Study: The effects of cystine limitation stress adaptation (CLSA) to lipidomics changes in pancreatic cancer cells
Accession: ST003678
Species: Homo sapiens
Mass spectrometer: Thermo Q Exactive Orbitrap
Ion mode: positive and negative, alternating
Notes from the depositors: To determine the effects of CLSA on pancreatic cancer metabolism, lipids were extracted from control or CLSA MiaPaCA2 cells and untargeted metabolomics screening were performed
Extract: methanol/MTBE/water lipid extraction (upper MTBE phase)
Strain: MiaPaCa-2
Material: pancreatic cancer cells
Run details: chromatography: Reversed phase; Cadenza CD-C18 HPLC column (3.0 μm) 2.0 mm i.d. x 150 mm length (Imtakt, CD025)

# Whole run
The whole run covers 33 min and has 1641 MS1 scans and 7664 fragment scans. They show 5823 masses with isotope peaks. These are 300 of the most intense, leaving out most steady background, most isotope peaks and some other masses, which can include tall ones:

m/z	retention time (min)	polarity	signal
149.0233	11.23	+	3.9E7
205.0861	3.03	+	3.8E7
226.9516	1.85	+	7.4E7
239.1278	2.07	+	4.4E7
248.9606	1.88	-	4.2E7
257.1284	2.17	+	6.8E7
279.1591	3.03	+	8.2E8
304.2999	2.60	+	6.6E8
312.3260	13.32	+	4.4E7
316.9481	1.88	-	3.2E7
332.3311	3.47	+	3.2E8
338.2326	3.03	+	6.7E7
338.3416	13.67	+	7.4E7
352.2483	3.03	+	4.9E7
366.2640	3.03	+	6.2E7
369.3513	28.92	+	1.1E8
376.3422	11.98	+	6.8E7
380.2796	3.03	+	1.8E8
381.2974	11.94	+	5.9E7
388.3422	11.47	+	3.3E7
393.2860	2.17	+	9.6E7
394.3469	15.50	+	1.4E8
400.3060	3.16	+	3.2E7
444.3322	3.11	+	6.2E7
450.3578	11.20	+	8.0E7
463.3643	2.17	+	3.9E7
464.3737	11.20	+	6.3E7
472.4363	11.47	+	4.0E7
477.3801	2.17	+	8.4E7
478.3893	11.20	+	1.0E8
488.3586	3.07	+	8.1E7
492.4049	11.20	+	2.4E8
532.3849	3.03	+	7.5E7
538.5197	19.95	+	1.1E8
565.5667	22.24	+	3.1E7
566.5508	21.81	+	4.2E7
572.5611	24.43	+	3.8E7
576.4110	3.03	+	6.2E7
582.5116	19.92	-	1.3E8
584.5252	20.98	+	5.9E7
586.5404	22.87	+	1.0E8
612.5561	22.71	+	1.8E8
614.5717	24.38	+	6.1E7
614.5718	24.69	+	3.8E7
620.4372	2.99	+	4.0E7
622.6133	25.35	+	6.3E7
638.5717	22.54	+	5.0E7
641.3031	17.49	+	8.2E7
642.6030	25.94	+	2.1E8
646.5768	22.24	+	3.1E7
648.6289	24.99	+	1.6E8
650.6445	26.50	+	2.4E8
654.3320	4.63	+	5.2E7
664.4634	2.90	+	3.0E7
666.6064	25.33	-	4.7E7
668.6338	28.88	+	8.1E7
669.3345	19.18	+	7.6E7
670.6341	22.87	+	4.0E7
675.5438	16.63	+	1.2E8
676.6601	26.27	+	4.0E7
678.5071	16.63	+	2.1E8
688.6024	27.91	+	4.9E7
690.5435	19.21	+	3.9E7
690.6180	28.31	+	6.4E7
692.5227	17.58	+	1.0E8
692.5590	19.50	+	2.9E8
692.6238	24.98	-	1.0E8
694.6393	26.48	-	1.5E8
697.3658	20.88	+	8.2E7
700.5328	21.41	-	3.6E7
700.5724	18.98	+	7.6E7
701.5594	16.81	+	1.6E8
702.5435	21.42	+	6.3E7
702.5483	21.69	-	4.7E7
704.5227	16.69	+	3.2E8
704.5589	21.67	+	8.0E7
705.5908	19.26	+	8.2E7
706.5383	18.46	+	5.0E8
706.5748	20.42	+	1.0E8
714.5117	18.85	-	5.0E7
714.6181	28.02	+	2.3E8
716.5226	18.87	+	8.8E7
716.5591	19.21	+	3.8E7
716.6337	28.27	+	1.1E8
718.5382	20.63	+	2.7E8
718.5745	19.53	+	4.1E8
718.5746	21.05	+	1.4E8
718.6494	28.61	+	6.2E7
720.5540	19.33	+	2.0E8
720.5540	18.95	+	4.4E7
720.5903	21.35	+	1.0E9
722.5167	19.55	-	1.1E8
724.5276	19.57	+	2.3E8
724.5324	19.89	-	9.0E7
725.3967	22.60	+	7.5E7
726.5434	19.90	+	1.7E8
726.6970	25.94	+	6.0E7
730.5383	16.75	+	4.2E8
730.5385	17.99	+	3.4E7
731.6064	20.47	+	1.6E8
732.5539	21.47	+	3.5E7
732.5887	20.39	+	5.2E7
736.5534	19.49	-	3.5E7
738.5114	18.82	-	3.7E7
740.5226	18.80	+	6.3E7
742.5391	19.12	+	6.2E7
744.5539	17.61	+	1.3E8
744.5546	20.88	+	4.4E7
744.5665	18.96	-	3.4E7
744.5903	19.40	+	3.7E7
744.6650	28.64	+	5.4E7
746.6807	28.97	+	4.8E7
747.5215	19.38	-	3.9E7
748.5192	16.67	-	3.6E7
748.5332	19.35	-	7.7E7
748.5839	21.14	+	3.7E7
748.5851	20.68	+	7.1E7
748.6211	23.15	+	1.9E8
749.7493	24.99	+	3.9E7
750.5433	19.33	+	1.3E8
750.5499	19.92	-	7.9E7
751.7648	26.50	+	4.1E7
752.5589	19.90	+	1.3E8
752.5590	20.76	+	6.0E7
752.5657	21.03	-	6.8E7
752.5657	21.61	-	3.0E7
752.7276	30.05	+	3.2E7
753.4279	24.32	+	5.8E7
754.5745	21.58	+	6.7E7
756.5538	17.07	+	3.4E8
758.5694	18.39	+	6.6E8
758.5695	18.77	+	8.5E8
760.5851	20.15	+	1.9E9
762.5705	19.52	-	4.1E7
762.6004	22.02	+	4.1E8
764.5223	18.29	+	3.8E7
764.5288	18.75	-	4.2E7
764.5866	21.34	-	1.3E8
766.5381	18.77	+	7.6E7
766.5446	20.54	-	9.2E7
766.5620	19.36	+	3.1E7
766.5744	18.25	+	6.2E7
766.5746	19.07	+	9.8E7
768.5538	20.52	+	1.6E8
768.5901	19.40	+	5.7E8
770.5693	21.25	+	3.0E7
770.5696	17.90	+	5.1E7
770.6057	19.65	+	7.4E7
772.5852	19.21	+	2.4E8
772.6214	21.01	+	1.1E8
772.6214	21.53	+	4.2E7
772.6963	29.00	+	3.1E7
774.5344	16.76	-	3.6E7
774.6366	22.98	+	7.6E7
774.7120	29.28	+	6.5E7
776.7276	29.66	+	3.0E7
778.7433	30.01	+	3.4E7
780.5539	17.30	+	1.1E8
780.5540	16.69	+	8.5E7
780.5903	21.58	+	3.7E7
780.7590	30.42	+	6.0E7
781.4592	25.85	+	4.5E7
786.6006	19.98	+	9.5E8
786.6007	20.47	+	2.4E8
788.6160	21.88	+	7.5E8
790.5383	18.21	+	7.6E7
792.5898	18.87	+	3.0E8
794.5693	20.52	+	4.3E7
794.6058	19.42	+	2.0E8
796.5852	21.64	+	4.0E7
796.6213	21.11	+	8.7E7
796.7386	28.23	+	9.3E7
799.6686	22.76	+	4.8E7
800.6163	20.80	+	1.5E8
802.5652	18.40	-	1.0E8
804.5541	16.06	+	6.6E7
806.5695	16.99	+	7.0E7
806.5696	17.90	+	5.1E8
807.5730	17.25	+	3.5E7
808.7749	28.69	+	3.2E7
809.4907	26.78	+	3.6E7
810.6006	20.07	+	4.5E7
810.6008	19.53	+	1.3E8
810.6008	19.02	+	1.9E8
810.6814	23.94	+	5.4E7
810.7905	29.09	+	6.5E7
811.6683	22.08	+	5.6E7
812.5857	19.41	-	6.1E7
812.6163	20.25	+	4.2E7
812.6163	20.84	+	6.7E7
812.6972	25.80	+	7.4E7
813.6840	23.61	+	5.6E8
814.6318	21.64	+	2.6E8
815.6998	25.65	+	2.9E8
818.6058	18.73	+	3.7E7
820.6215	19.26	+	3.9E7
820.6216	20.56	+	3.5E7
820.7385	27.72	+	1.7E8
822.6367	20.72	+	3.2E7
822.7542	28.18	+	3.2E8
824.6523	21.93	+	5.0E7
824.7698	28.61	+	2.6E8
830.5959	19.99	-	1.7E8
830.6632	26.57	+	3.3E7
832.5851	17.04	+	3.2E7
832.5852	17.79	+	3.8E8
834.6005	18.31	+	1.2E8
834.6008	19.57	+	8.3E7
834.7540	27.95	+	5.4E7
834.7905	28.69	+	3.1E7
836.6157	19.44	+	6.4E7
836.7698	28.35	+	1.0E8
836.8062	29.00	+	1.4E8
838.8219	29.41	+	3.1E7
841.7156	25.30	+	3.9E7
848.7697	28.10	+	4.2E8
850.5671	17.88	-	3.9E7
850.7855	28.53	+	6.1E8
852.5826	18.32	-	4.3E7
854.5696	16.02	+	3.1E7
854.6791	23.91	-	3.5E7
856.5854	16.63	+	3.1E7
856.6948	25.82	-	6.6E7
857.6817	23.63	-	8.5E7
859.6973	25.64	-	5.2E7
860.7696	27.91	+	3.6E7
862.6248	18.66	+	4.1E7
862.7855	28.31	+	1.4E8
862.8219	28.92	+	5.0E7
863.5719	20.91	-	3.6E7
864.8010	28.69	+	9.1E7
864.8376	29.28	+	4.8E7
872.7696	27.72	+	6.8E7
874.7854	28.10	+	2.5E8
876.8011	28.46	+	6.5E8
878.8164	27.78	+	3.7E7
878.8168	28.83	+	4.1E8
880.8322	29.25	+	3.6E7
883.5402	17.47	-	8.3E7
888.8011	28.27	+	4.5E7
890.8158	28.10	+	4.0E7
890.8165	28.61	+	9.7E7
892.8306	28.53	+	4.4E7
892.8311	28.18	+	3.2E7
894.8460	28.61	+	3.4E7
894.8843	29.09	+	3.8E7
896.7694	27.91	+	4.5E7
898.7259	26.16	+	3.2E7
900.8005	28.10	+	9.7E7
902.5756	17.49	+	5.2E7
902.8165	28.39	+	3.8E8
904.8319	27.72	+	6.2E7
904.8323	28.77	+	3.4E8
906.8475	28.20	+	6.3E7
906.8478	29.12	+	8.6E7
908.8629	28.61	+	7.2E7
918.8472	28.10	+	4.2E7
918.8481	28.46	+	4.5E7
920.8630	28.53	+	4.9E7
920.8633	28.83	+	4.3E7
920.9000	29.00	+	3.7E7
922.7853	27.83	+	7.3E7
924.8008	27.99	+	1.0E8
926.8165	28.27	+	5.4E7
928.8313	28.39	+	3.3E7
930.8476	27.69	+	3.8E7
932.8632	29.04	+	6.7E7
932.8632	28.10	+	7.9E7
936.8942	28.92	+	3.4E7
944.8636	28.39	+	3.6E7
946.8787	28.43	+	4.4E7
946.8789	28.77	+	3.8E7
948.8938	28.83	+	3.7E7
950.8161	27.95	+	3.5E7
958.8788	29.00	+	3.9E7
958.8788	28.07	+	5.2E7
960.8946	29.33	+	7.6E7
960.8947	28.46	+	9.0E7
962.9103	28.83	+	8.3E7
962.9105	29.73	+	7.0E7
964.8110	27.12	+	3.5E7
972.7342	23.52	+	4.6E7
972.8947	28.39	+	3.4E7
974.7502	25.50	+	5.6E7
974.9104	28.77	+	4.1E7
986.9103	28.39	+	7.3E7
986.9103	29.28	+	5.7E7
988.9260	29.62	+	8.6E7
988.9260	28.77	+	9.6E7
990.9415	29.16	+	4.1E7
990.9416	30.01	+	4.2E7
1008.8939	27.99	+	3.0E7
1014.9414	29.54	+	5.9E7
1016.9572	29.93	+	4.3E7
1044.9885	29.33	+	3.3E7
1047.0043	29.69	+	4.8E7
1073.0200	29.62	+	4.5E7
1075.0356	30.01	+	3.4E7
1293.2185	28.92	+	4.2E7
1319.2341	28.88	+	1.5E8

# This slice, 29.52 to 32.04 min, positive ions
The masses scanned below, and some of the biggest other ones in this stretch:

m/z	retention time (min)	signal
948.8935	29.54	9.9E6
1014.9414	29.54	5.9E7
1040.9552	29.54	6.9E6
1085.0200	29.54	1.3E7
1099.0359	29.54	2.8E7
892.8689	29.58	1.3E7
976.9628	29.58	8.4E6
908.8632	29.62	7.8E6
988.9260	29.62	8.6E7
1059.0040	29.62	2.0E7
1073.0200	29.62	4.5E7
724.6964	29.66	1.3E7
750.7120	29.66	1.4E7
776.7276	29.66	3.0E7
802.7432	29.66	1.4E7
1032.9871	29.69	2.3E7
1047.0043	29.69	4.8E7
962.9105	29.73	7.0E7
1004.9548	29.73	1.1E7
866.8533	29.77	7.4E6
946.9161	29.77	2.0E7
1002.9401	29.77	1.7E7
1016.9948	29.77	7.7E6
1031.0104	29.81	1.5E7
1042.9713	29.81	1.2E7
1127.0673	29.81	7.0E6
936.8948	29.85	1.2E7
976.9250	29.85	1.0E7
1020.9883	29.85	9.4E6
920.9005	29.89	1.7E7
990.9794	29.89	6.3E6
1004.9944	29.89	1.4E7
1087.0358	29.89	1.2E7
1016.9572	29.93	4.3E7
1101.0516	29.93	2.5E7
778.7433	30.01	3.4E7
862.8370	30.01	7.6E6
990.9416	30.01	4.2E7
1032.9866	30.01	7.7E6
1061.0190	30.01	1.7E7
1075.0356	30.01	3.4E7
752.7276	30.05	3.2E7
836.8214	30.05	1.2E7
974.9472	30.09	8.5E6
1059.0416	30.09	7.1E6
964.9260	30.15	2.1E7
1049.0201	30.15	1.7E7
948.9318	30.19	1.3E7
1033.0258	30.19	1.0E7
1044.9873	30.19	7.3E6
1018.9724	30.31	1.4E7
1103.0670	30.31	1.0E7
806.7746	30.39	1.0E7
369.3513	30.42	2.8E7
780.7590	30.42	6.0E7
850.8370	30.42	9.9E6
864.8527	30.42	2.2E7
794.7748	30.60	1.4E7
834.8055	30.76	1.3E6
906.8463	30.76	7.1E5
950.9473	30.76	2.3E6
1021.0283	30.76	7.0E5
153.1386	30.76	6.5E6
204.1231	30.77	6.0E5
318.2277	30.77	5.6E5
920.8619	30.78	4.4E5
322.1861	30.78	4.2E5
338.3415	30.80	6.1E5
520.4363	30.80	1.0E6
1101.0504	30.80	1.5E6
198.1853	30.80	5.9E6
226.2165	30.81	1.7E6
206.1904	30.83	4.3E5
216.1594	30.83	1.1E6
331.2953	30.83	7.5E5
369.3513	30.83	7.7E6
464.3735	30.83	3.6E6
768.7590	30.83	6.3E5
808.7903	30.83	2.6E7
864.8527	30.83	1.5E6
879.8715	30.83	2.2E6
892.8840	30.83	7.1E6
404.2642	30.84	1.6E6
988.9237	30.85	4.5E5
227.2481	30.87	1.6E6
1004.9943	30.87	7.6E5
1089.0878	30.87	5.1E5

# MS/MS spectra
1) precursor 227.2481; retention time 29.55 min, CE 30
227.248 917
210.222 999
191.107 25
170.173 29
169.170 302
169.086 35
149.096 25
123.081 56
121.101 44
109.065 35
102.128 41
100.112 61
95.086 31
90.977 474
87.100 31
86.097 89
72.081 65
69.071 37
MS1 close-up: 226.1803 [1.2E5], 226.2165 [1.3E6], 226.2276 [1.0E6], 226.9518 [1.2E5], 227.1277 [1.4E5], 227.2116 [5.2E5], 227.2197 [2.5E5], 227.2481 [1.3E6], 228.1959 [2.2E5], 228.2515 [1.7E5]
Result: Ion C14H31N2+, likely [M+H]+ of C14H30N2; structure open. (p = 0.85).
Structure candidates for C14H30N2 [M+H]+, most likely first:
13% CCCCCC=CCCCNCCCCN
4% CCCCCCCCC=CCNCCCN (in silico)
83% other
Assigned peaks:
227.248: C14H31N2+ precursor
210.222: C14H28N+ (NH3 lost)
169.170: C10H21N2+ (C4H10 lost)
121.101: C9H13+
102.128: C6H16N+
100.112: C6H14N+
86.097: C5H12N+
72.081: C4H10N+

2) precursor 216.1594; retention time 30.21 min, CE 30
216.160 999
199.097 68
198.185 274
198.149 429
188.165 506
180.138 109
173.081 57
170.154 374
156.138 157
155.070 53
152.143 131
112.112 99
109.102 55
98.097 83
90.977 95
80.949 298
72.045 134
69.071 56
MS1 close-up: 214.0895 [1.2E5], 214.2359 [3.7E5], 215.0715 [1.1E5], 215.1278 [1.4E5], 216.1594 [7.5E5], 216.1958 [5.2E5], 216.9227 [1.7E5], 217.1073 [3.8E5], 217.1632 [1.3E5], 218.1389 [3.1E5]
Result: Ion C11H22NO3+, likely [M+H]+ of C11H21NO3; structure open. (p = 0.80).
Assigned peaks:
216.160: C11H22NO3+ precursor
198.149: C11H20NO2+ (H2O lost)
188.165: C10H22NO2+ (CO lost)
180.138: C11H18NO+ (2 H2O lost)
170.154: C10H20NO+ (CH2O2 lost)
156.138: C9H18NO+ (C2H4O2 lost)
152.143: C10H18N+ (CH2O2 + H2O lost)
112.112: C7H14N+
109.102: C8H13+
98.097: C6H12N+
72.045: C3H6NO+
69.071: C5H9+

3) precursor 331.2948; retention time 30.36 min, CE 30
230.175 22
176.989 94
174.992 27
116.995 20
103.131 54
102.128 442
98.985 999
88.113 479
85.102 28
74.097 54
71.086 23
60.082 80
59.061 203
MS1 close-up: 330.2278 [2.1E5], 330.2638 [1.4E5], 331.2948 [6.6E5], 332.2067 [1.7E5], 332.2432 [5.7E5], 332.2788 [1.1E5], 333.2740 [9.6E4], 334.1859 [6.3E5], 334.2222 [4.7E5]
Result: By mass alone: 102.128 C6H16N+, 88.113 C5H14N+, 74.097 C4H12N+, 60.082 C3H10N+, 59.061 C2H7N2+. No formula scored well. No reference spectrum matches.

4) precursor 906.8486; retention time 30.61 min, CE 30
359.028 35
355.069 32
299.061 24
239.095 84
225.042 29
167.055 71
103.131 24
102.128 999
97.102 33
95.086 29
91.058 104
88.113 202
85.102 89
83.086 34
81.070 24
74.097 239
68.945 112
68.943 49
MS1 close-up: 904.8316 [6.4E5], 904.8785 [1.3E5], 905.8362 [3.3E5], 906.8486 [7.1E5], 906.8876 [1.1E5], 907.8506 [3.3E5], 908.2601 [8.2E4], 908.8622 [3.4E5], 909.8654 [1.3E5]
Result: Tentative composition C57H112NO6+. (p = 0.84).
Assigned peaks:
167.055: C5H11O6+
85.102: C6H13+

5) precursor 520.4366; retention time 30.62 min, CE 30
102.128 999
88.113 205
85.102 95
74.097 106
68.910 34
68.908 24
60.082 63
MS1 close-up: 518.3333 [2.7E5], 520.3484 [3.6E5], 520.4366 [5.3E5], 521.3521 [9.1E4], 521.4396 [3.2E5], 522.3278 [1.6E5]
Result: Formula only (level 4): ion C32H58NO4+; adduct uncertain.
Assigned peaks:
102.128: C6H16N+
88.113: C5H14N+
85.102: C6H13+
74.097: C4H12N+
60.082: C3H10N+

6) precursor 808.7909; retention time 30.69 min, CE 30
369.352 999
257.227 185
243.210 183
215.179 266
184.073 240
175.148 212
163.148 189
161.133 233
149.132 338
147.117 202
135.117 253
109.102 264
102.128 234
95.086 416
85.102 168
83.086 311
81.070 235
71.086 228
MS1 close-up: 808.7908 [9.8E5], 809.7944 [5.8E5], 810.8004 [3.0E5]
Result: Tentative composition C55H102NO2+. (p = 0.56).
Assigned peaks:
369.352: C27H45+
257.227: C19H29+
243.210: C18H27+
215.179: C16H23+
175.148: C13H19+
163.148: C12H19+
161.133: C12H17+
149.132: C11H17+
147.117: C11H15+
135.117: C10H15+
109.102: C8H13+
95.086: C7H11+
85.102: C6H13+
83.086: C6H11+
81.070: C6H9+
71.086: C5H11+

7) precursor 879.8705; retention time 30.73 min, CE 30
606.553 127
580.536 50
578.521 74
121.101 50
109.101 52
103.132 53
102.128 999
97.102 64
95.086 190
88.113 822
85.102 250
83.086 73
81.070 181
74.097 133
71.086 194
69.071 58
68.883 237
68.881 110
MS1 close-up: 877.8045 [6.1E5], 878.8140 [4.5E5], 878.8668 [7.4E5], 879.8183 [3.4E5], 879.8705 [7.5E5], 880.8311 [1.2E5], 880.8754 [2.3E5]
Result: By mass alone: 109.101 C8H13+, 102.128 C6H16N+, 97.102 C7H13+, 95.086 C7H11+, 88.113 C5H14N+, 85.102 C6H13+, 83.086 C6H11+, 81.070 C6H9+, 74.097 C4H12N+, 71.086 C5H11+, 69.071 C5H9+. No formula scored well. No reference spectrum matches.

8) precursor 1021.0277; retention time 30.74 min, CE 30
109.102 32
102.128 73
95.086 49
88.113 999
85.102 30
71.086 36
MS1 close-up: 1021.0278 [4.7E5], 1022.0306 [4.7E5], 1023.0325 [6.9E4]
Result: By mass alone: 102.128 C6H16N+, 88.113 C5H14N+. No formula scored well. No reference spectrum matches.

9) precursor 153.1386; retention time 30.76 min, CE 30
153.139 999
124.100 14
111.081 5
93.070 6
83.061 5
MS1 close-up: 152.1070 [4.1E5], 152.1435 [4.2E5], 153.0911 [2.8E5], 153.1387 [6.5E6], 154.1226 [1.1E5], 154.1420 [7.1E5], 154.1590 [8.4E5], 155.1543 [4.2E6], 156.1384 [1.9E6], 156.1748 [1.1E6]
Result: Ion formula C9H17N2+; adduct and structure open. (p = 0.94).
Assigned peaks:
153.139: C9H17N2+ precursor
93.070: C7H9+ (C2H8N2 lost)
83.061: C4H7N2+ (C5H10 lost)

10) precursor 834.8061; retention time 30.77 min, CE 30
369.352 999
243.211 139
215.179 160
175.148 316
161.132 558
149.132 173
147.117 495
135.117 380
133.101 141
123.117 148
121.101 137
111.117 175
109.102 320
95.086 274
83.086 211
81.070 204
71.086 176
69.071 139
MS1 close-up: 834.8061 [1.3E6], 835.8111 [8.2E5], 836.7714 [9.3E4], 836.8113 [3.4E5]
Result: By mass alone: 161.132 C12H17+, 149.132 C11H17+, 147.117 C11H15+, 135.117 C10H15+, 133.101 C10H13+, 123.117 C9H15+, 121.101 C9H13+, 111.117 C8H15+, 109.102 C8H13+, 95.086 C7H11+, 83.086 C6H11+, 81.070 C6H9+, 71.086 C5H11+, 69.071 C5H9+. No formula scored well. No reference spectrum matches.

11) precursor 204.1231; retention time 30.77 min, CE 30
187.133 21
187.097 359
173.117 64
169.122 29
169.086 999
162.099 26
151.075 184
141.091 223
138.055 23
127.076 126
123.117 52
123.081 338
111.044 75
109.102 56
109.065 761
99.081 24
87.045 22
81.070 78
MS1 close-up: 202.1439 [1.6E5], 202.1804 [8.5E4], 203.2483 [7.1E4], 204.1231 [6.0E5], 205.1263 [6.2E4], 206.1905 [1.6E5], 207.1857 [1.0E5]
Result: Ion formula C9H18NO4+; adduct and structure open. (p = 1.00).
Assigned peaks:
187.097: C9H15O4+ (NH3 lost)
169.086: C9H13O3+ (H2O + NH3 lost)
151.075: C9H11O2+ (2 H2O + NH3 lost)
141.091: C8H13O2+ (CH5NO2 lost)
127.076: C7H11O2+ (C2H7NO2 lost)
123.081: C8H11O+
111.044: C6H7O2+
109.102: C8H13+ (CH5NO4 lost)
109.065: C7H9O+
81.070: C6H9+

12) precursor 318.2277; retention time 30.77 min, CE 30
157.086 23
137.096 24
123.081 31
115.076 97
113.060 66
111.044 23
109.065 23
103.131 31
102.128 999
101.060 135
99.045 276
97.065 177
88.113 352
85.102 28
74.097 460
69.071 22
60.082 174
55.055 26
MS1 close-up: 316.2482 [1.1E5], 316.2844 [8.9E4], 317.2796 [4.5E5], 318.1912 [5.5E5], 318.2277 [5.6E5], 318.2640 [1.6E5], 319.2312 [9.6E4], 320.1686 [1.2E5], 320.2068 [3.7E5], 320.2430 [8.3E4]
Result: Tentative composition C16H32NO5+. (p = 0.76) The spectrum may be mixed.
Assigned peaks:
115.076: C6H11O2+
113.060: C6H9O2+
101.060: C5H9O2+
99.045: C5H7O2+
97.065: C6H9O+

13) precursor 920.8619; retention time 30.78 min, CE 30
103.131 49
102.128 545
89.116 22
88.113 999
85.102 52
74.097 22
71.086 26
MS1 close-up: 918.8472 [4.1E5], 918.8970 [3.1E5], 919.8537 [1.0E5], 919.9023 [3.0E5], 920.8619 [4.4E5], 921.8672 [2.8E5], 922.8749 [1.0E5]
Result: Tentative composition C58H114NO6+. (p = 0.84).
Assigned peaks:
85.102: C6H13+

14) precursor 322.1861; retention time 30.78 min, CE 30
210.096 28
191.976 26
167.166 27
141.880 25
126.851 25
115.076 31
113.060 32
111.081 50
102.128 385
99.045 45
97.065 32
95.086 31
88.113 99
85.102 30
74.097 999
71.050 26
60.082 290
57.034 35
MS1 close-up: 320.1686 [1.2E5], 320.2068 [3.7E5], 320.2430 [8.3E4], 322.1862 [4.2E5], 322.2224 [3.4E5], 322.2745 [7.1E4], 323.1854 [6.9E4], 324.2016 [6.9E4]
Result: Tentative composition C14H28NO7+. (p = 0.76).
Assigned peaks:
111.081: C7H11O+
99.045: C5H7O2+

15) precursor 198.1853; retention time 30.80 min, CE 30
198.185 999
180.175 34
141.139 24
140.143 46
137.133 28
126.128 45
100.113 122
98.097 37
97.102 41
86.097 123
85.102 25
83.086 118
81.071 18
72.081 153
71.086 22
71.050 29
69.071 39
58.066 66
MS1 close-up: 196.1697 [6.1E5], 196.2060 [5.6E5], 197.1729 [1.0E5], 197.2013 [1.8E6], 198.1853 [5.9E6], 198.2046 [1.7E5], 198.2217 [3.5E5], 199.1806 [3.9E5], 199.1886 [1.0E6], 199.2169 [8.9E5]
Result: Ion C12H24NO+, likely [M+H]+ of C12H23NO; structure open. (p = 0.87).
Assigned peaks:
198.185: C12H24NO+ precursor
180.175: C12H22N+ (H2O lost)
140.143: C9H18N+ (C3H6O lost)
137.133: C10H17+ (C2H7NO lost)
126.128: C8H16N+ (C4H8O lost)
100.113: C6H14N+ (C6H10O lost)
98.097: C6H12N+
97.102: C7H13+
86.097: C5H12N+
85.102: C6H13+
83.086: C6H11+
81.071: C6H9+
72.081: C4H10N+
71.086: C5H11+
71.050: C4H7O+
69.071: C5H9+
58.066: C3H8N+

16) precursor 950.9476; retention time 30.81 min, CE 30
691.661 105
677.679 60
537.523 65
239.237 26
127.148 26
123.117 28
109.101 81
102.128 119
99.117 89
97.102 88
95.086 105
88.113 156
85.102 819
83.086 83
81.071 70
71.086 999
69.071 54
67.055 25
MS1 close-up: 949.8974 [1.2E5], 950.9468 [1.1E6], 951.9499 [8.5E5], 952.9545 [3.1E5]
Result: By mass alone: 109.101 C8H13+, 102.128 C6H16N+, 99.117 C7H15+, 97.102 C7H13+, 95.086 C7H11+, 88.113 C5H14N+, 85.102 C6H13+, 83.086 C6H11+, 81.071 C6H9+, 71.086 C5H11+, 69.071 C5H9+. No formula scored well. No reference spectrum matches.

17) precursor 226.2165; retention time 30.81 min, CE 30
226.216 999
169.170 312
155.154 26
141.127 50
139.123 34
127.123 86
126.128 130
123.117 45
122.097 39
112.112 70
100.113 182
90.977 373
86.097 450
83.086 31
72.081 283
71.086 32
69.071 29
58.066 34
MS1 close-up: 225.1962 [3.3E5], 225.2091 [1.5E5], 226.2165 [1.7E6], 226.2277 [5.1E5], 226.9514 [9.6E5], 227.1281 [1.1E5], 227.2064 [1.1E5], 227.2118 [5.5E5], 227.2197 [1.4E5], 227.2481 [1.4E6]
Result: Ion C14H28NO+, likely [M+H]+ of C14H27NO; structure open. (p = 0.73).
Assigned peaks:
226.216: C14H28NO+ precursor
141.127: C9H17O+ (C5H11N lost)
126.128: C8H16N+
123.117: C9H15+
122.097: C8H12N+
112.112: C7H14N+
100.113: C6H14N+
86.097: C5H12N+
83.086: C6H11+
72.081: C4H10N+
71.086: C5H11+
69.071: C5H9+
58.066: C3H8N+

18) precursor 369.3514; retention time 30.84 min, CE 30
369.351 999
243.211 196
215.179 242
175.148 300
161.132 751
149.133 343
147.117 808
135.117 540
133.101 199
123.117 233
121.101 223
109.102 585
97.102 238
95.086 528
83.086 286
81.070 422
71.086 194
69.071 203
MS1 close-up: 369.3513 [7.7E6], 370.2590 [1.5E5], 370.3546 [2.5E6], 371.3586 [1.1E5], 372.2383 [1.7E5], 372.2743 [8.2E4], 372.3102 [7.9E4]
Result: Ion formula C27H45+; adduct and structure open. (p = 1.00). Class: Steroids and steroid derivatives. May be an in-source fragment.
Assigned peaks:
369.351: C27H45+ precursor
243.211: C18H27+
215.179: C16H23+
175.148: C13H19+
161.132: C12H17+
149.133: C11H17+
147.117: C11H15+
135.117: C10H15+
133.101: C10H13+
123.117: C9H15+
121.101: C9H13+
109.102: C8H13+
97.102: C7H13+
95.086: C7H11+
83.086: C6H11+
81.070: C6H9+
71.086: C5H11+
69.071: C5H9+

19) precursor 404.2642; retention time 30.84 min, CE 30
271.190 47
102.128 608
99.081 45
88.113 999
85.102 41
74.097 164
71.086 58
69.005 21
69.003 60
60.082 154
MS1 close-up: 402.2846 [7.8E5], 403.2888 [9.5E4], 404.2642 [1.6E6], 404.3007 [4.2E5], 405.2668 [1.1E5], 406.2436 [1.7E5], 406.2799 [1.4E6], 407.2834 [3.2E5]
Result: Candidate ion formulas, none certain: C20H38NO7+, score 0.89. If C20H38NO7+: fragments: 271.190 C15H27O4+, 99.081 C6H11O+, 85.102 C6H13+, 71.086 C5H11+. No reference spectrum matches.

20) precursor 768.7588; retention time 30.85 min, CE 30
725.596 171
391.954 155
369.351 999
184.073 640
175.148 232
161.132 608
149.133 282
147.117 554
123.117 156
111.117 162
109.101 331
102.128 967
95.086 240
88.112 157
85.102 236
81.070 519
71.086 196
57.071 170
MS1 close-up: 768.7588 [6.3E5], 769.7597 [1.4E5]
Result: By mass alone: 161.132 C12H17+, 149.133 C11H17+, 147.117 C11H15+, 123.117 C9H15+, 111.117 C8H15+, 109.101 C8H13+, 102.128 C6H16N+, 95.086 C7H11+, 88.112 C5H14N+, 85.102 C6H13+, 81.070 C6H9+, 71.086 C5H11+, 57.071 C4H9+. No formula scored well. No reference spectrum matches.

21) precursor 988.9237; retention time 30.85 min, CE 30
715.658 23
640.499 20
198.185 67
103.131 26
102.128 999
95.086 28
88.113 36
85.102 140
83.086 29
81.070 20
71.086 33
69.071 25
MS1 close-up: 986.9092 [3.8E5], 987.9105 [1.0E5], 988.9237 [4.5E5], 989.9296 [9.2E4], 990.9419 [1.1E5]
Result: Tentative composition C63H122NO6+. (p = 0.80).
Assigned peaks:
198.185: C12H24NO+
85.102: C6H13+

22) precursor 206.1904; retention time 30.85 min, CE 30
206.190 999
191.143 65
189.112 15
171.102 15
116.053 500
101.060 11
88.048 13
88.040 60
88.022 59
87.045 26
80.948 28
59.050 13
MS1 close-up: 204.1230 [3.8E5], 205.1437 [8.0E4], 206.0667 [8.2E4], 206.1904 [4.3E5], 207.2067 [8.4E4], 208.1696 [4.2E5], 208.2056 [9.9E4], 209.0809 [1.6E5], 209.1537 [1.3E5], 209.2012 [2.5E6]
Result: No formula scored well. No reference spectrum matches.

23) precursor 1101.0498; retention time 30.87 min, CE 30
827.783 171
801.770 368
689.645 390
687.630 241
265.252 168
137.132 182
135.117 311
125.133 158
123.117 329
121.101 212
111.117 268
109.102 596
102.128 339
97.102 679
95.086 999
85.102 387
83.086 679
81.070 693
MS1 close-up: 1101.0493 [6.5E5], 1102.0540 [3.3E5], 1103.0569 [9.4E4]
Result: Tentative composition C71H138NO6+. (p = 0.84).
Assigned peaks:
827.783: C55H103O4+
801.770: C53H101O4+
689.645: C45H85O4+
687.630: C45H83O4+
265.252: C18H33O+
137.132: C10H17+
135.117: C10H15+
125.133: C9H17+
123.117: C9H15+
121.101: C9H13+
111.117: C8H15+
109.102: C8H13+
97.102: C7H13+
95.086: C7H11+
85.102: C6H13+
83.086: C6H11+
81.070: C6H9+

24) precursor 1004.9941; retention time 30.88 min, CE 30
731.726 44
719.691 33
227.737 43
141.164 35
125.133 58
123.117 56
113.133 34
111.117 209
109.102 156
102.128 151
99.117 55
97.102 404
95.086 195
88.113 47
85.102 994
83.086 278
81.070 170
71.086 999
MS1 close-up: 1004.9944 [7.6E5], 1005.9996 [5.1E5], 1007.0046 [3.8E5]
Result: Tentative composition C65H130NO5+.
Assigned peaks:
731.726: C49H95O3+
125.133: C9H17+
123.117: C9H15+
111.117: C8H15+
109.102: C8H13+
99.117: C7H15+
97.102: C7H13+
95.086: C7H11+
85.102: C6H13+
83.086: C6H11+
81.070: C6H9+
71.086: C5H11+

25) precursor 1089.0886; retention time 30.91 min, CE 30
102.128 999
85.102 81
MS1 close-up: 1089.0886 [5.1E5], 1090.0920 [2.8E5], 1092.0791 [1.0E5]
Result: By mass alone: 102.128 C6H16N+, 85.102 C6H13+. No formula scored well. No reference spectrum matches.

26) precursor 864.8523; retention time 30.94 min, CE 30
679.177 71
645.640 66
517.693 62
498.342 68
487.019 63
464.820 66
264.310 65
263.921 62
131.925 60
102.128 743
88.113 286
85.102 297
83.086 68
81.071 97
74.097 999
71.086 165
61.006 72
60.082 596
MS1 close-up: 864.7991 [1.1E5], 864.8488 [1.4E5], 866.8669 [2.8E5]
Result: By mass alone: 102.128 C6H16N+, 88.113 C5H14N+, 85.102 C6H13+, 83.086 C6H11+, 81.071 C6H9+, 74.097 C4H12N+, 71.086 C5H11+, 60.082 C3H10N+. No formula scored well. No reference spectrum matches.

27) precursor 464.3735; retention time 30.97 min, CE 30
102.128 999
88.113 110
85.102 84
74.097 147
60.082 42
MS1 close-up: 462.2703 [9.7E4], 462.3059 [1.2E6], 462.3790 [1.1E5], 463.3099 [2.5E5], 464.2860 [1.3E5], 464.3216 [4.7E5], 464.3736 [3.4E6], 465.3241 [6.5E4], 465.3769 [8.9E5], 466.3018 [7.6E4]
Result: Formula only (level 4): ion C28H50NO4+; adduct uncertain.
Assigned peaks:
102.128: C6H16N+
88.113: C5H14N+
85.102: C6H13+
74.097: C4H12N+
60.082: C3H10N+

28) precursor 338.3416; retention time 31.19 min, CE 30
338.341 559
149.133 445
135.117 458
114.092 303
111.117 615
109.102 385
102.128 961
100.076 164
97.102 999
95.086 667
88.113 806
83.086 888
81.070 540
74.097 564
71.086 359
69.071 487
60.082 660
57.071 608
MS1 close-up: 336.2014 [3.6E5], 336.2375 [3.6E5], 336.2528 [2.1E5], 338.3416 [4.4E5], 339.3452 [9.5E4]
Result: Ion formula C22H44NO+; adduct and structure open. (p = 1.00).
Assigned peaks:
338.341: C22H44NO+ precursor
149.133: C11H17+
135.117: C10H15+
111.117: C8H15+
109.102: C8H13+
97.102: C7H13+
95.086: C7H11+
83.086: C6H11+
81.070: C6H9+
71.086: C5H11+
69.071: C5H9+
57.071: C4H9+

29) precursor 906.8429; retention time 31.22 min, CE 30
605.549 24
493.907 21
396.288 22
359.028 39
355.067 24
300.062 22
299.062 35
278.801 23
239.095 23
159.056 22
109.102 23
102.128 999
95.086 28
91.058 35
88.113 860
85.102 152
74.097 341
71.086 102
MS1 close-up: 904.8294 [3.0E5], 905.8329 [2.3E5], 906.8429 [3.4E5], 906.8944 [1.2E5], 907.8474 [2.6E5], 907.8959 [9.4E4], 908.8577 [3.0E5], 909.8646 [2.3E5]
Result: Tentative composition C57H112NO6+. (p = 0.83).
Assigned peaks:
85.102: C6H13+
71.086: C5H11+

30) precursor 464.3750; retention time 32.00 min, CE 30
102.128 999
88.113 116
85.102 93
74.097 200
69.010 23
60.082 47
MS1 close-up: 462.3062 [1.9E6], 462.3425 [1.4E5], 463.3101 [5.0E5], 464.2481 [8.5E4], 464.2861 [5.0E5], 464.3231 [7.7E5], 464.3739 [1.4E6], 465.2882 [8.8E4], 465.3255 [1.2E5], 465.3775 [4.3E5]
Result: Candidate ion formulas, none certain: C28H50NO4+, score 0.64. If C28H50NO4+: assigned ions: 102.128 C6H16N+, 88.113 C5H14N+, 85.102 C6H13+, 74.097 C4H12N+, 60.082 C3H10N+. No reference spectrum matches.

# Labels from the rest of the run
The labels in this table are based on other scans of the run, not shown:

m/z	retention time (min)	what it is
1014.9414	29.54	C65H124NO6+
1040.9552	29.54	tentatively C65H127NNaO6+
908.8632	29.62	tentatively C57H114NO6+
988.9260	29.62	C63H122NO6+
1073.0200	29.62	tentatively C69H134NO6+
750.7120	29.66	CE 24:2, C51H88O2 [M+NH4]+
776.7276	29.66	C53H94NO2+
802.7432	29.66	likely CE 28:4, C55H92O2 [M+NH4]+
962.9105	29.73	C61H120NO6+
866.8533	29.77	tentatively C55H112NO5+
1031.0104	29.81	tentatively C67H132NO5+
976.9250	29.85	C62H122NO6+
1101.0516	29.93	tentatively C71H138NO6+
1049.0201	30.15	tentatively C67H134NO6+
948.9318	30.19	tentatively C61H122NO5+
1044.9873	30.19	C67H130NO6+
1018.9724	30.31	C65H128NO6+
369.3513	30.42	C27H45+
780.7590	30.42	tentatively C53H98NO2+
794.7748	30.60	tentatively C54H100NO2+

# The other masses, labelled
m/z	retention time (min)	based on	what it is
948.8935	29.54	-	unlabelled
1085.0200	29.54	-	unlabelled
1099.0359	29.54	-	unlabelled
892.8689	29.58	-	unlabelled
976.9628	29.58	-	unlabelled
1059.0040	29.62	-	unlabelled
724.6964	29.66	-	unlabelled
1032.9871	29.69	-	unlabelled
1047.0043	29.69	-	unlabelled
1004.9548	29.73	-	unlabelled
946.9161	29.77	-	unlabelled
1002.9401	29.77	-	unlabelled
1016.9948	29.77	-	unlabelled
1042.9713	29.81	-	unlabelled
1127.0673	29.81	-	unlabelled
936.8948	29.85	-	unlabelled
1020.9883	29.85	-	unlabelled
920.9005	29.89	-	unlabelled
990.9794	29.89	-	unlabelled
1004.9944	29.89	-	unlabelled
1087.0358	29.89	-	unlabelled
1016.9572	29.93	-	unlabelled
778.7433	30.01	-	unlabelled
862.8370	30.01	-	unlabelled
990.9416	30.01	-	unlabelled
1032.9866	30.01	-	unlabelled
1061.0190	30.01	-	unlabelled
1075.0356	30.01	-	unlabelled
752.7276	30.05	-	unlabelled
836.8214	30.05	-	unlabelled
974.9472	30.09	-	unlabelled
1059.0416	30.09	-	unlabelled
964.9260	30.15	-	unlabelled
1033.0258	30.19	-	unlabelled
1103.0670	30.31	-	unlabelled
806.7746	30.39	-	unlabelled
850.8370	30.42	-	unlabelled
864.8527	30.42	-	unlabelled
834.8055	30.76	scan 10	unlabelled
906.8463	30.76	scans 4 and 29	tentatively C57H112NO6+
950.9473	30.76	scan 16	unlabelled
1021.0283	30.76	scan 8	unlabelled
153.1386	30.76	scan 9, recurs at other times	C9H17N2+ (perhaps background, or a peak's tail)
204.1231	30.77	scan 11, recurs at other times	C9H18NO4+ (perhaps background, or a peak's tail)
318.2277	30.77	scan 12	tentatively C16H32NO5+ (the spectrum may be mixed)
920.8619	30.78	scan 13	tentatively C58H114NO6+
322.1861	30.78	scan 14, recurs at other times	tentatively C14H28NO7+ (perhaps background, or a peak's tail)
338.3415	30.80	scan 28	C22H44NO+
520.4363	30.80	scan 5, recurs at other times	C32H58NO4+ (perhaps background, or a peak's tail)
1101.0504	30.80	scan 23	tentatively C71H138NO6+
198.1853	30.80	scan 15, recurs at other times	probably C12H23NO [M+H]+ (perhaps background, or a peak's tail)
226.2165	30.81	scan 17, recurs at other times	probably C14H27NO [M+H]+ (perhaps background, or a peak's tail)
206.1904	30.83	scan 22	unlabelled
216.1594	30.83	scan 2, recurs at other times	probably C11H21NO3 [M+H]+ (perhaps background, or a peak's tail)
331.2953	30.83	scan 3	unlabelled
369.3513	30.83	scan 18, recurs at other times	C27H45+ (perhaps background, or a peak's tail)
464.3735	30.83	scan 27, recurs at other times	C28H50NO4+ (perhaps background, or a peak's tail)
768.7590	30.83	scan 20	unlabelled
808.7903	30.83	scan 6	tentatively C55H102NO2+
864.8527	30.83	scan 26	unlabelled
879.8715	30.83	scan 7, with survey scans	probably an isotope peak of 878.8680
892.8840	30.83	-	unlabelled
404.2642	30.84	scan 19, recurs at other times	unlabelled (perhaps background, or a peak's tail)
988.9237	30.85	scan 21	tentatively C63H122NO6+
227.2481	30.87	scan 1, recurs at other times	probably C14H30N2 [M+H]+ (perhaps background, or a peak's tail)
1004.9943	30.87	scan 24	tentatively C65H130NO5+
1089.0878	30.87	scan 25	unlabelled